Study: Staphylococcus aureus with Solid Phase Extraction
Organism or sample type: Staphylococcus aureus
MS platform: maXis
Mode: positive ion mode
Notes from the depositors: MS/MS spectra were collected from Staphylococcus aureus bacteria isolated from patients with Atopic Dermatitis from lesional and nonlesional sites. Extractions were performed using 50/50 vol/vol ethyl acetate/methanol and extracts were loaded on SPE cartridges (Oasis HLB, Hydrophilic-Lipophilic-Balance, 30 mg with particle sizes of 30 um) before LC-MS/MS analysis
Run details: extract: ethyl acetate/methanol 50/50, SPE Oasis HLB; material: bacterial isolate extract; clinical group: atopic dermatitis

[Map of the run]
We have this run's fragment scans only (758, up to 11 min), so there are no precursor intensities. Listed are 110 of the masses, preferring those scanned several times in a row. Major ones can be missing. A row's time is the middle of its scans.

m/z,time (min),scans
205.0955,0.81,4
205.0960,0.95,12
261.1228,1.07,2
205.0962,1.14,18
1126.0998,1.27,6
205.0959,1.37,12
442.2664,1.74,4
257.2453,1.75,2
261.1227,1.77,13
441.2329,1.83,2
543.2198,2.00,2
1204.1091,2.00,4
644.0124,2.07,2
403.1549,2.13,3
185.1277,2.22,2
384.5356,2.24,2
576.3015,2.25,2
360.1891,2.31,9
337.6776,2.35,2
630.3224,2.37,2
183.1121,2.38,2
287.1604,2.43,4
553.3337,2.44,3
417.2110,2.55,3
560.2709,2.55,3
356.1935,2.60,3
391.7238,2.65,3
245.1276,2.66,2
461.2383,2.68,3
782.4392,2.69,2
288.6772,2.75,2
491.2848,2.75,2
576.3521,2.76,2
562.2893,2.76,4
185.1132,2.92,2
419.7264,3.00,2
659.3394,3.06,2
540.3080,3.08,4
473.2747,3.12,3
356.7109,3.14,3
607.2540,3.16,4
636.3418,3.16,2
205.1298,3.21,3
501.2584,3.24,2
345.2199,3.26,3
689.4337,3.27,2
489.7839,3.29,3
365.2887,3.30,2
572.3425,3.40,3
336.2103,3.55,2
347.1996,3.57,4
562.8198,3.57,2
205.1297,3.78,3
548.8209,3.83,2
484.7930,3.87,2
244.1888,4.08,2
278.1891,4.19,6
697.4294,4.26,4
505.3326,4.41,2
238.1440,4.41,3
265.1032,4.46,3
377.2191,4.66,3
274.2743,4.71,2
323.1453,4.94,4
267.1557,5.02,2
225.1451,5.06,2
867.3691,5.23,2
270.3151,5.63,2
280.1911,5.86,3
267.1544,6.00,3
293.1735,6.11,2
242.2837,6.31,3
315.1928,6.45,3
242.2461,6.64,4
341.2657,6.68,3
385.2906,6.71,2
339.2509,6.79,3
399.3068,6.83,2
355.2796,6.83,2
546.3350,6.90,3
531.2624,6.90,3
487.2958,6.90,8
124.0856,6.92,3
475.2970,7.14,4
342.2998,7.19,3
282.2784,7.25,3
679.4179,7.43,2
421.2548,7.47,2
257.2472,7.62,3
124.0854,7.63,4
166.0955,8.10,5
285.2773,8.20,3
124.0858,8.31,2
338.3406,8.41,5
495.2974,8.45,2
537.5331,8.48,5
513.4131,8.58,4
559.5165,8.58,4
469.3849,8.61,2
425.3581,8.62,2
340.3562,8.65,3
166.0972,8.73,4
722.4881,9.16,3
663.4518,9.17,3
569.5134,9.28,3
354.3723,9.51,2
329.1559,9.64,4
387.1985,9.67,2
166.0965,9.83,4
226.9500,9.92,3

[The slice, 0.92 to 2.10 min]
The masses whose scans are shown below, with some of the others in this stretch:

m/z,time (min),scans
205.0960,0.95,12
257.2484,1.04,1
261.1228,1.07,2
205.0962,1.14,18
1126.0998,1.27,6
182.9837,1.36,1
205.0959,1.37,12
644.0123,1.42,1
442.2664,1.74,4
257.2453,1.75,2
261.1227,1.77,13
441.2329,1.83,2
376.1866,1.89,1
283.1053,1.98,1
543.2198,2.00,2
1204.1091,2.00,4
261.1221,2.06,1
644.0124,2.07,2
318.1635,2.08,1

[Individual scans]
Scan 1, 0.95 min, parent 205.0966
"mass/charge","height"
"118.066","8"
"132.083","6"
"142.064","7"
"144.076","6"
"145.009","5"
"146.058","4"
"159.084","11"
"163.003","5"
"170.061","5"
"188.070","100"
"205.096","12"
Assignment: [M+H]+ of C11H12N2O2. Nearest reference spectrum Tryptophan, C(=O)(O)C(N)Cc1c[nH]c2ccccc12; the fit is partial, so an isomer is as likely. Ambiguous: O=C(O)CNCc1c[nH]c2ccccc12 fits too. Class: Organoheterocyclic compounds / Indoles and derivatives.
Assigned peaks: 205.096 C11H13N2O2+ (precursor) | 188.070 C11H10NO2+ | 170.061 C11H8NO+ | 146.058 C9H8NO+ | 118.066 C8H8N+

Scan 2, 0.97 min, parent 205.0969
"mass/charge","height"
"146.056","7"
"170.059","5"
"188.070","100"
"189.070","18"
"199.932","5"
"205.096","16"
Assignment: Best structure, with high confidence: Tryptophan, NC(Cc1c[nH]c2ccccc12)C(=O)O (C11H12N2O2, [M+H]+). Estimated probability 0.96. Class: Indoles and derivatives.
Assigned peaks: 205.096 C11H13N2O2+ (precursor) | 188.070 C11H10NO2+ | 170.059 C11H8NO+
Candidates for C11H12N2O2 [M+H]+, with the chance of each: Tryptophan, NC(Cc1c[nH]c2ccccc12)C(=O)O, p=96% | none of these, p=4%

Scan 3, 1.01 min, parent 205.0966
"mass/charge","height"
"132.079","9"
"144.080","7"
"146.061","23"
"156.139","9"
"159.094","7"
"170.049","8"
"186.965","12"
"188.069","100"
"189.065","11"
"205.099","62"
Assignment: Neutral formula C11H12N2O2 ([M+H]+); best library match Tryptophan, SMILES NC(Cc1c[nH]c2ccccc12)C(=O)O. The spectrum does not separate it from O=C(O)CNCc1c[nH]c2ccccc12. Class: Organoheterocyclic compounds > Indoles and derivatives.
Assigned peaks: 205.099 C11H13N2O2+ (precursor) | 188.069 C11H10NO2+ | 146.061 C9H8NO+ | 144.080 C10H10N+ | 132.079 C9H10N+

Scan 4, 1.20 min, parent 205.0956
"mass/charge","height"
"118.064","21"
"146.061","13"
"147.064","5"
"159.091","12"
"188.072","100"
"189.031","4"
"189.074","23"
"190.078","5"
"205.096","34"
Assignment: Ion formula C11H13N2O2+; adduct and structure open. Estimated probability 0.98. Class: Indoles and derivatives.
Assigned peaks: 205.096 C11H13N2O2+ (precursor) | 188.072 C11H10NO2+ | 159.091 C10H11N2+ | 146.061 C9H8NO+ | 118.064 C8H8N+

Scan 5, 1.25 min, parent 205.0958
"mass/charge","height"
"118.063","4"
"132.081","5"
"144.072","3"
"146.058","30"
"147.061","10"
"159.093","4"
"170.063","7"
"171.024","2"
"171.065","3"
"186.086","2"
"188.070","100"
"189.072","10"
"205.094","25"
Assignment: C11H12N2O2, seen as [M+H]+. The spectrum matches Tryptophan, NC(Cc1c[nH]c2ccccc12)C(=O)O (MSI level 2). Could also be O=C(O)CNCc1c[nH]c2ccccc12. (Organoheterocyclic compounds / Indoles and derivatives).
Assigned peaks: 205.094 C11H13N2O2+ (precursor) | 188.070 C11H10NO2+ | 146.058 C9H8NO+ | 132.081 C9H10N+ | 118.063 C8H8N+

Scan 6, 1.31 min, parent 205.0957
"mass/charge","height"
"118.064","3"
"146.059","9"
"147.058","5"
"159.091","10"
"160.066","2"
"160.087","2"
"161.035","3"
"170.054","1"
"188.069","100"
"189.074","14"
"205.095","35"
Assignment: Ion formula C11H13N2O2+; adduct and structure open. Estimated probability 1.00. Class: Indoles and derivatives.
Assigned peaks: 205.095 C11H13N2O2+ (precursor) | 188.069 C11H10NO2+ | 159.091 C10H11N2+ | 146.059 C9H8NO+

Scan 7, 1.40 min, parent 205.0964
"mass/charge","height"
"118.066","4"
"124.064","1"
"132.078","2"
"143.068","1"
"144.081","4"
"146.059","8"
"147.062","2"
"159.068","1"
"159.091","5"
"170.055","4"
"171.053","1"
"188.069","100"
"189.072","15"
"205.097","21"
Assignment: Level 2: Tryptophan | C11H12N2O2 | [M+H]+ | NC(Cc1c[nH]c2ccccc12)C(=O)O Alternative with the same formula: O=C(O)CNCc1c[nH]c2ccccc12. Class: Indoles and derivatives.
Assigned peaks: 205.097 C11H13N2O2+ (precursor) | 188.069 C11H10NO2+ | 159.091 C10H11N2+ | 146.059 C9H8NO+ | 144.081 C10H10N+ | 118.066 C8H8N+

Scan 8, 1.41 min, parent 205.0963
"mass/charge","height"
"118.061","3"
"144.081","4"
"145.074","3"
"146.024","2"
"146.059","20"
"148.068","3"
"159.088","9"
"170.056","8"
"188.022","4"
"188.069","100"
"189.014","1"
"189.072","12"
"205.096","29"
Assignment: Putatively Tryptophan (C11H12N2O2, [M+H]+): C(c1c[nH]c2ccccc12)C(N)C(=O)O The isomer O=C(O)CNCc1c[nH]c2ccccc12 fits about as well. Belongs to Indoles and derivatives.
Assigned peaks: 205.096 C11H13N2O2+ (precursor) | 188.069 C11H10NO2+ | 146.059 C9H8NO+ | 144.081 C10H10N+

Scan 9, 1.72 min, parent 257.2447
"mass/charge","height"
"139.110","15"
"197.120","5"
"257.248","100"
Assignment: Ion formula probably C16H33O2+. This scan alone may not settle the call. Estimated probability 0.73.
Assigned peaks: 257.248 C16H33O2+ (precursor) | 139.110 C9H15O+
Candidates for C16H32O2 [M+H]+, with the chance of each: Butyl laurate, CCCCCCCCCCCC(=O)OCCCC, p=27% | none of these, p=73%

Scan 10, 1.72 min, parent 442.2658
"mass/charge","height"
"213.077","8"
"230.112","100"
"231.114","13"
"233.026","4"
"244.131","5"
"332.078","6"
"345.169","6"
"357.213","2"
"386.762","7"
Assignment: Likely formula C20H35N5O6 ([M+H]+, ion C20H36N5O6+). Estimated probability 0.92.
Assigned peaks: 244.131 C10H18N3O4+ | 230.112 C9H16N3O4+
Candidates for C20H35N5O6 [M+H]+, with the chance of each: CCC(C)C(N)C(=O)NC(C(=O)N1CCCC1C(=O)NC(CC(N)=O)C(=O)O)C(C)C (in silico), p=8% | CC(C)CC(N)C(=O)NC(C(=O)N1CCCC1C(=O)NC(CC(N)=O)C(=O)O)C(C)C (in silico), p=4% | none of these, p=88%

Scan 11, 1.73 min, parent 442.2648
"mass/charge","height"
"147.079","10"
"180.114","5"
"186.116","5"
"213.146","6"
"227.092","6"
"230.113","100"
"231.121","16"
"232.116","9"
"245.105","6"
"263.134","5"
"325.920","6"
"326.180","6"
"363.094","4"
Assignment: Likely formula C20H35N5O6 ([M+H]+, ion C20H36N5O6+). This scan alone may not settle the call. Estimated probability 0.75.
Assigned peaks: 326.180 C14H24N5O4+ | 263.134 C9H19N4O5+ | 230.113 C9H16N3O4+ | 147.079 C10H11O+
Candidates for C20H35N5O6 [M+H]+, with the chance of each: CCC(C)C(N)C(=O)NC(C(=O)N1CCCC1C(=O)NC(CC(N)=O)C(=O)O)C(C)C (in silico), p=8% | CC(C)CC(N)C(=O)NC(C(=O)N1CCCC1C(=O)NC(CC(N)=O)C(=O)O)C(C)C (in silico), p=4% | none of these, p=88%

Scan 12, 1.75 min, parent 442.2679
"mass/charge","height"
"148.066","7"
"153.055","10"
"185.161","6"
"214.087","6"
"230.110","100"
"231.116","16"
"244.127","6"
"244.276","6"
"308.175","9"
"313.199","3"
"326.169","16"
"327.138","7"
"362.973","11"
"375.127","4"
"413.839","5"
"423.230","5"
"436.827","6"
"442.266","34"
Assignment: Likely formula C20H35N5O6 ([M+H]+, ion C20H36N5O6+). This scan alone may not settle the call. Estimated probability 0.74.
Assigned peaks: 442.266 C20H36N5O6+ (precursor) | 326.169 C15H24N3O5+ | 308.175 C19H22N3O+ | 214.087 C13H12NO2+ | 153.055 C8H9O3+
Candidates for C20H35N5O6 [M+H]+, with the chance of each: CCC(C)C(N)C(=O)NC(C(=O)N1CCCC1C(=O)NC(CC(N)=O)C(=O)O)C(C)C (in silico), p=8% | CC(C)CC(N)C(=O)NC(C(=O)N1CCCC1C(=O)NC(CC(N)=O)C(=O)O)C(C)C (in silico), p=4% | none of these, p=88%

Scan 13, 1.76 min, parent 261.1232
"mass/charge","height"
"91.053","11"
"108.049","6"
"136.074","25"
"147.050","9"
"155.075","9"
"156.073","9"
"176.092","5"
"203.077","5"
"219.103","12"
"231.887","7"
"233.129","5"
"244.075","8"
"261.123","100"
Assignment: Ion formula C14H17N2O3+; adduct and structure open. This scan alone may not settle the call. Estimated probability 0.95.
Assigned peaks: 261.123 C14H17N2O3+ (precursor) | 233.129 C13H17N2O2+ | 219.103 C13H15O3+ | 136.074 C8H10NO+ | 91.053 C7H7+
Candidates for C14H16N2O3 [M+H]+, with the chance of each: cyclo(tyrosyl-prolyl), O=C1NC(Cc2ccc(O)cc2)C(=O)N2CCCC12, p=30% | none of these, p=70%

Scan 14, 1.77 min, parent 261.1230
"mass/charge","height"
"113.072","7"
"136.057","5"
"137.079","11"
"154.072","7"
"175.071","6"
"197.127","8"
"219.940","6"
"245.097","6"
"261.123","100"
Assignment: Ion formula C14H17N2O3+; adduct and structure open. This scan alone may not settle the call.

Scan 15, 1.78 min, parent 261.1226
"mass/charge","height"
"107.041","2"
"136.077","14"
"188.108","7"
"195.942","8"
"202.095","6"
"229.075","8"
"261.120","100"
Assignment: Ion formula C14H17N2O3+; adduct and structure open. This scan alone may not settle the call.

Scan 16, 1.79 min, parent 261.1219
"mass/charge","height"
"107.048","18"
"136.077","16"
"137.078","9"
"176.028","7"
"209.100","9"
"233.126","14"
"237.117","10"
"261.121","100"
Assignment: Tentatively cyclo(tyrosyl-prolyl), O=C1NC(Cc2ccc(O)cc2)C(=O)N2CCCC12 or a related isomer (C14H16N2O3, [M+H]+).

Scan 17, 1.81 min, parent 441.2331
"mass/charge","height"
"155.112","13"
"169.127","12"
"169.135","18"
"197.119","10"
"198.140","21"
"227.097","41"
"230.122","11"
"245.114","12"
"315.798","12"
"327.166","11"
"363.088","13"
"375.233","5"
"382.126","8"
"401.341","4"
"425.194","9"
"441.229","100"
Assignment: Ion formula C20H33N4O7+; adduct and structure open. This scan alone may not settle the call.

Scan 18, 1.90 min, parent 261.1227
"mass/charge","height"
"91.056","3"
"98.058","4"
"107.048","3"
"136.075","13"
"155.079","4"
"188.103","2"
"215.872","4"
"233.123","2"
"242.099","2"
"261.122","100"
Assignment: Tentatively cyclo(tyrosyl-prolyl), O=C1NC(Cc2ccc(O)cc2)C(=O)N2CCCC12 or a related isomer (C14H16N2O3, [M+H]+). Estimated probability 0.56. Class: Carboxylic acids and derivatives. This scan alone may not settle the call.
Assigned peaks: 261.122 C14H17N2O3+ (precursor) | 136.075 C8H10NO+ | 107.048 C7H7O+ | 98.058 C5H8NO+
Candidates for C14H16N2O3 [M+H]+, with the chance of each: cyclo(tyrosyl-prolyl), O=C1NC(Cc2ccc(O)cc2)C(=O)N2CCCC12, p=35% | none of these, p=65%

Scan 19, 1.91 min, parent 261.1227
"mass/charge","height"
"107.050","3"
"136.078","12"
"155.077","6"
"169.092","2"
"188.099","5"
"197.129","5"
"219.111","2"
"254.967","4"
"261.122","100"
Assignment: Ion formula C14H17N2O3+; adduct and structure open.

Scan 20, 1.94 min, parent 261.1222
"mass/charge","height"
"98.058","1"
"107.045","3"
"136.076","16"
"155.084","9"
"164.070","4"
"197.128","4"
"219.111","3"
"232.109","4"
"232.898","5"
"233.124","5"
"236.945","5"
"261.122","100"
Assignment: cyclo(tyrosyl-prolyl), O=C1NC(Cc2ccc(O)cc2)C(=O)N2CCCC12 or a close isomer (C14H16N2O3, [M+H]+). Estimated probability 0.98. Class: Carboxylic acids and derivatives.
Assigned peaks: 261.122 C14H17N2O3+ (precursor) | 219.111 C12H15N2O2+ | 164.070 C9H10NO2+ | 155.084 C12H11+ | 136.076 C8H10NO+ | 107.045 C2H7N2O3+ | 98.058 C5H8NO+

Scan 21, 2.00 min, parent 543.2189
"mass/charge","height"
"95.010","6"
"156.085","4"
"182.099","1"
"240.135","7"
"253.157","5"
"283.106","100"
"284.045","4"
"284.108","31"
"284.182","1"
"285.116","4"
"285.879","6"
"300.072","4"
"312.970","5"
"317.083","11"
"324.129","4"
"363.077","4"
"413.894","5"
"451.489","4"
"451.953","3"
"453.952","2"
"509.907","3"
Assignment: Ion formula C28H32N4NaO6+; adduct and structure open. Estimated probability 0.98.
Assigned peaks: 324.129 C16H19N3NaO3+ | 95.010 C3H4NaO2+

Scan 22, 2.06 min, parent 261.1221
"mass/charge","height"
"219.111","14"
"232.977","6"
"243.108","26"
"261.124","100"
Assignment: Ion formula C14H17N2O3+; adduct and structure open. This scan alone may not settle the call.

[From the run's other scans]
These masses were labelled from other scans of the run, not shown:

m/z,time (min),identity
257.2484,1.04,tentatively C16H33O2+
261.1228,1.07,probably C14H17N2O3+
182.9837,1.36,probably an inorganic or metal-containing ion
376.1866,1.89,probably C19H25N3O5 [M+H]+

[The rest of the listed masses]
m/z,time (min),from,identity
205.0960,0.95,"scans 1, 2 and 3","Tryptophan, C11H12N2O2 [M+H]+"
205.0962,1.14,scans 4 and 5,"putatively Tryptophan or an isomer, C11H12N2O2 [M+H]+"
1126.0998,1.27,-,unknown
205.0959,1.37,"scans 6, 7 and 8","putatively Tryptophan or an isomer, C11H12N2O2 [M+H]+"
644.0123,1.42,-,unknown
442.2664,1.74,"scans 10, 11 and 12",probably C20H35N5O6 [M+H]+
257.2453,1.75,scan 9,tentatively C16H33O2+
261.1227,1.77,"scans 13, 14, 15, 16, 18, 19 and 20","cyclo(tyrosyl-prolyl) or an isomer, C14H16N2O3 [M+H]+"
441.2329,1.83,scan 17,probably C20H33N4O7+
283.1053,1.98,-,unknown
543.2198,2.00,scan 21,C28H32N4NaO6+
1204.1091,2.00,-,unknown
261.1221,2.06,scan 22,probably C14H17N2O3+
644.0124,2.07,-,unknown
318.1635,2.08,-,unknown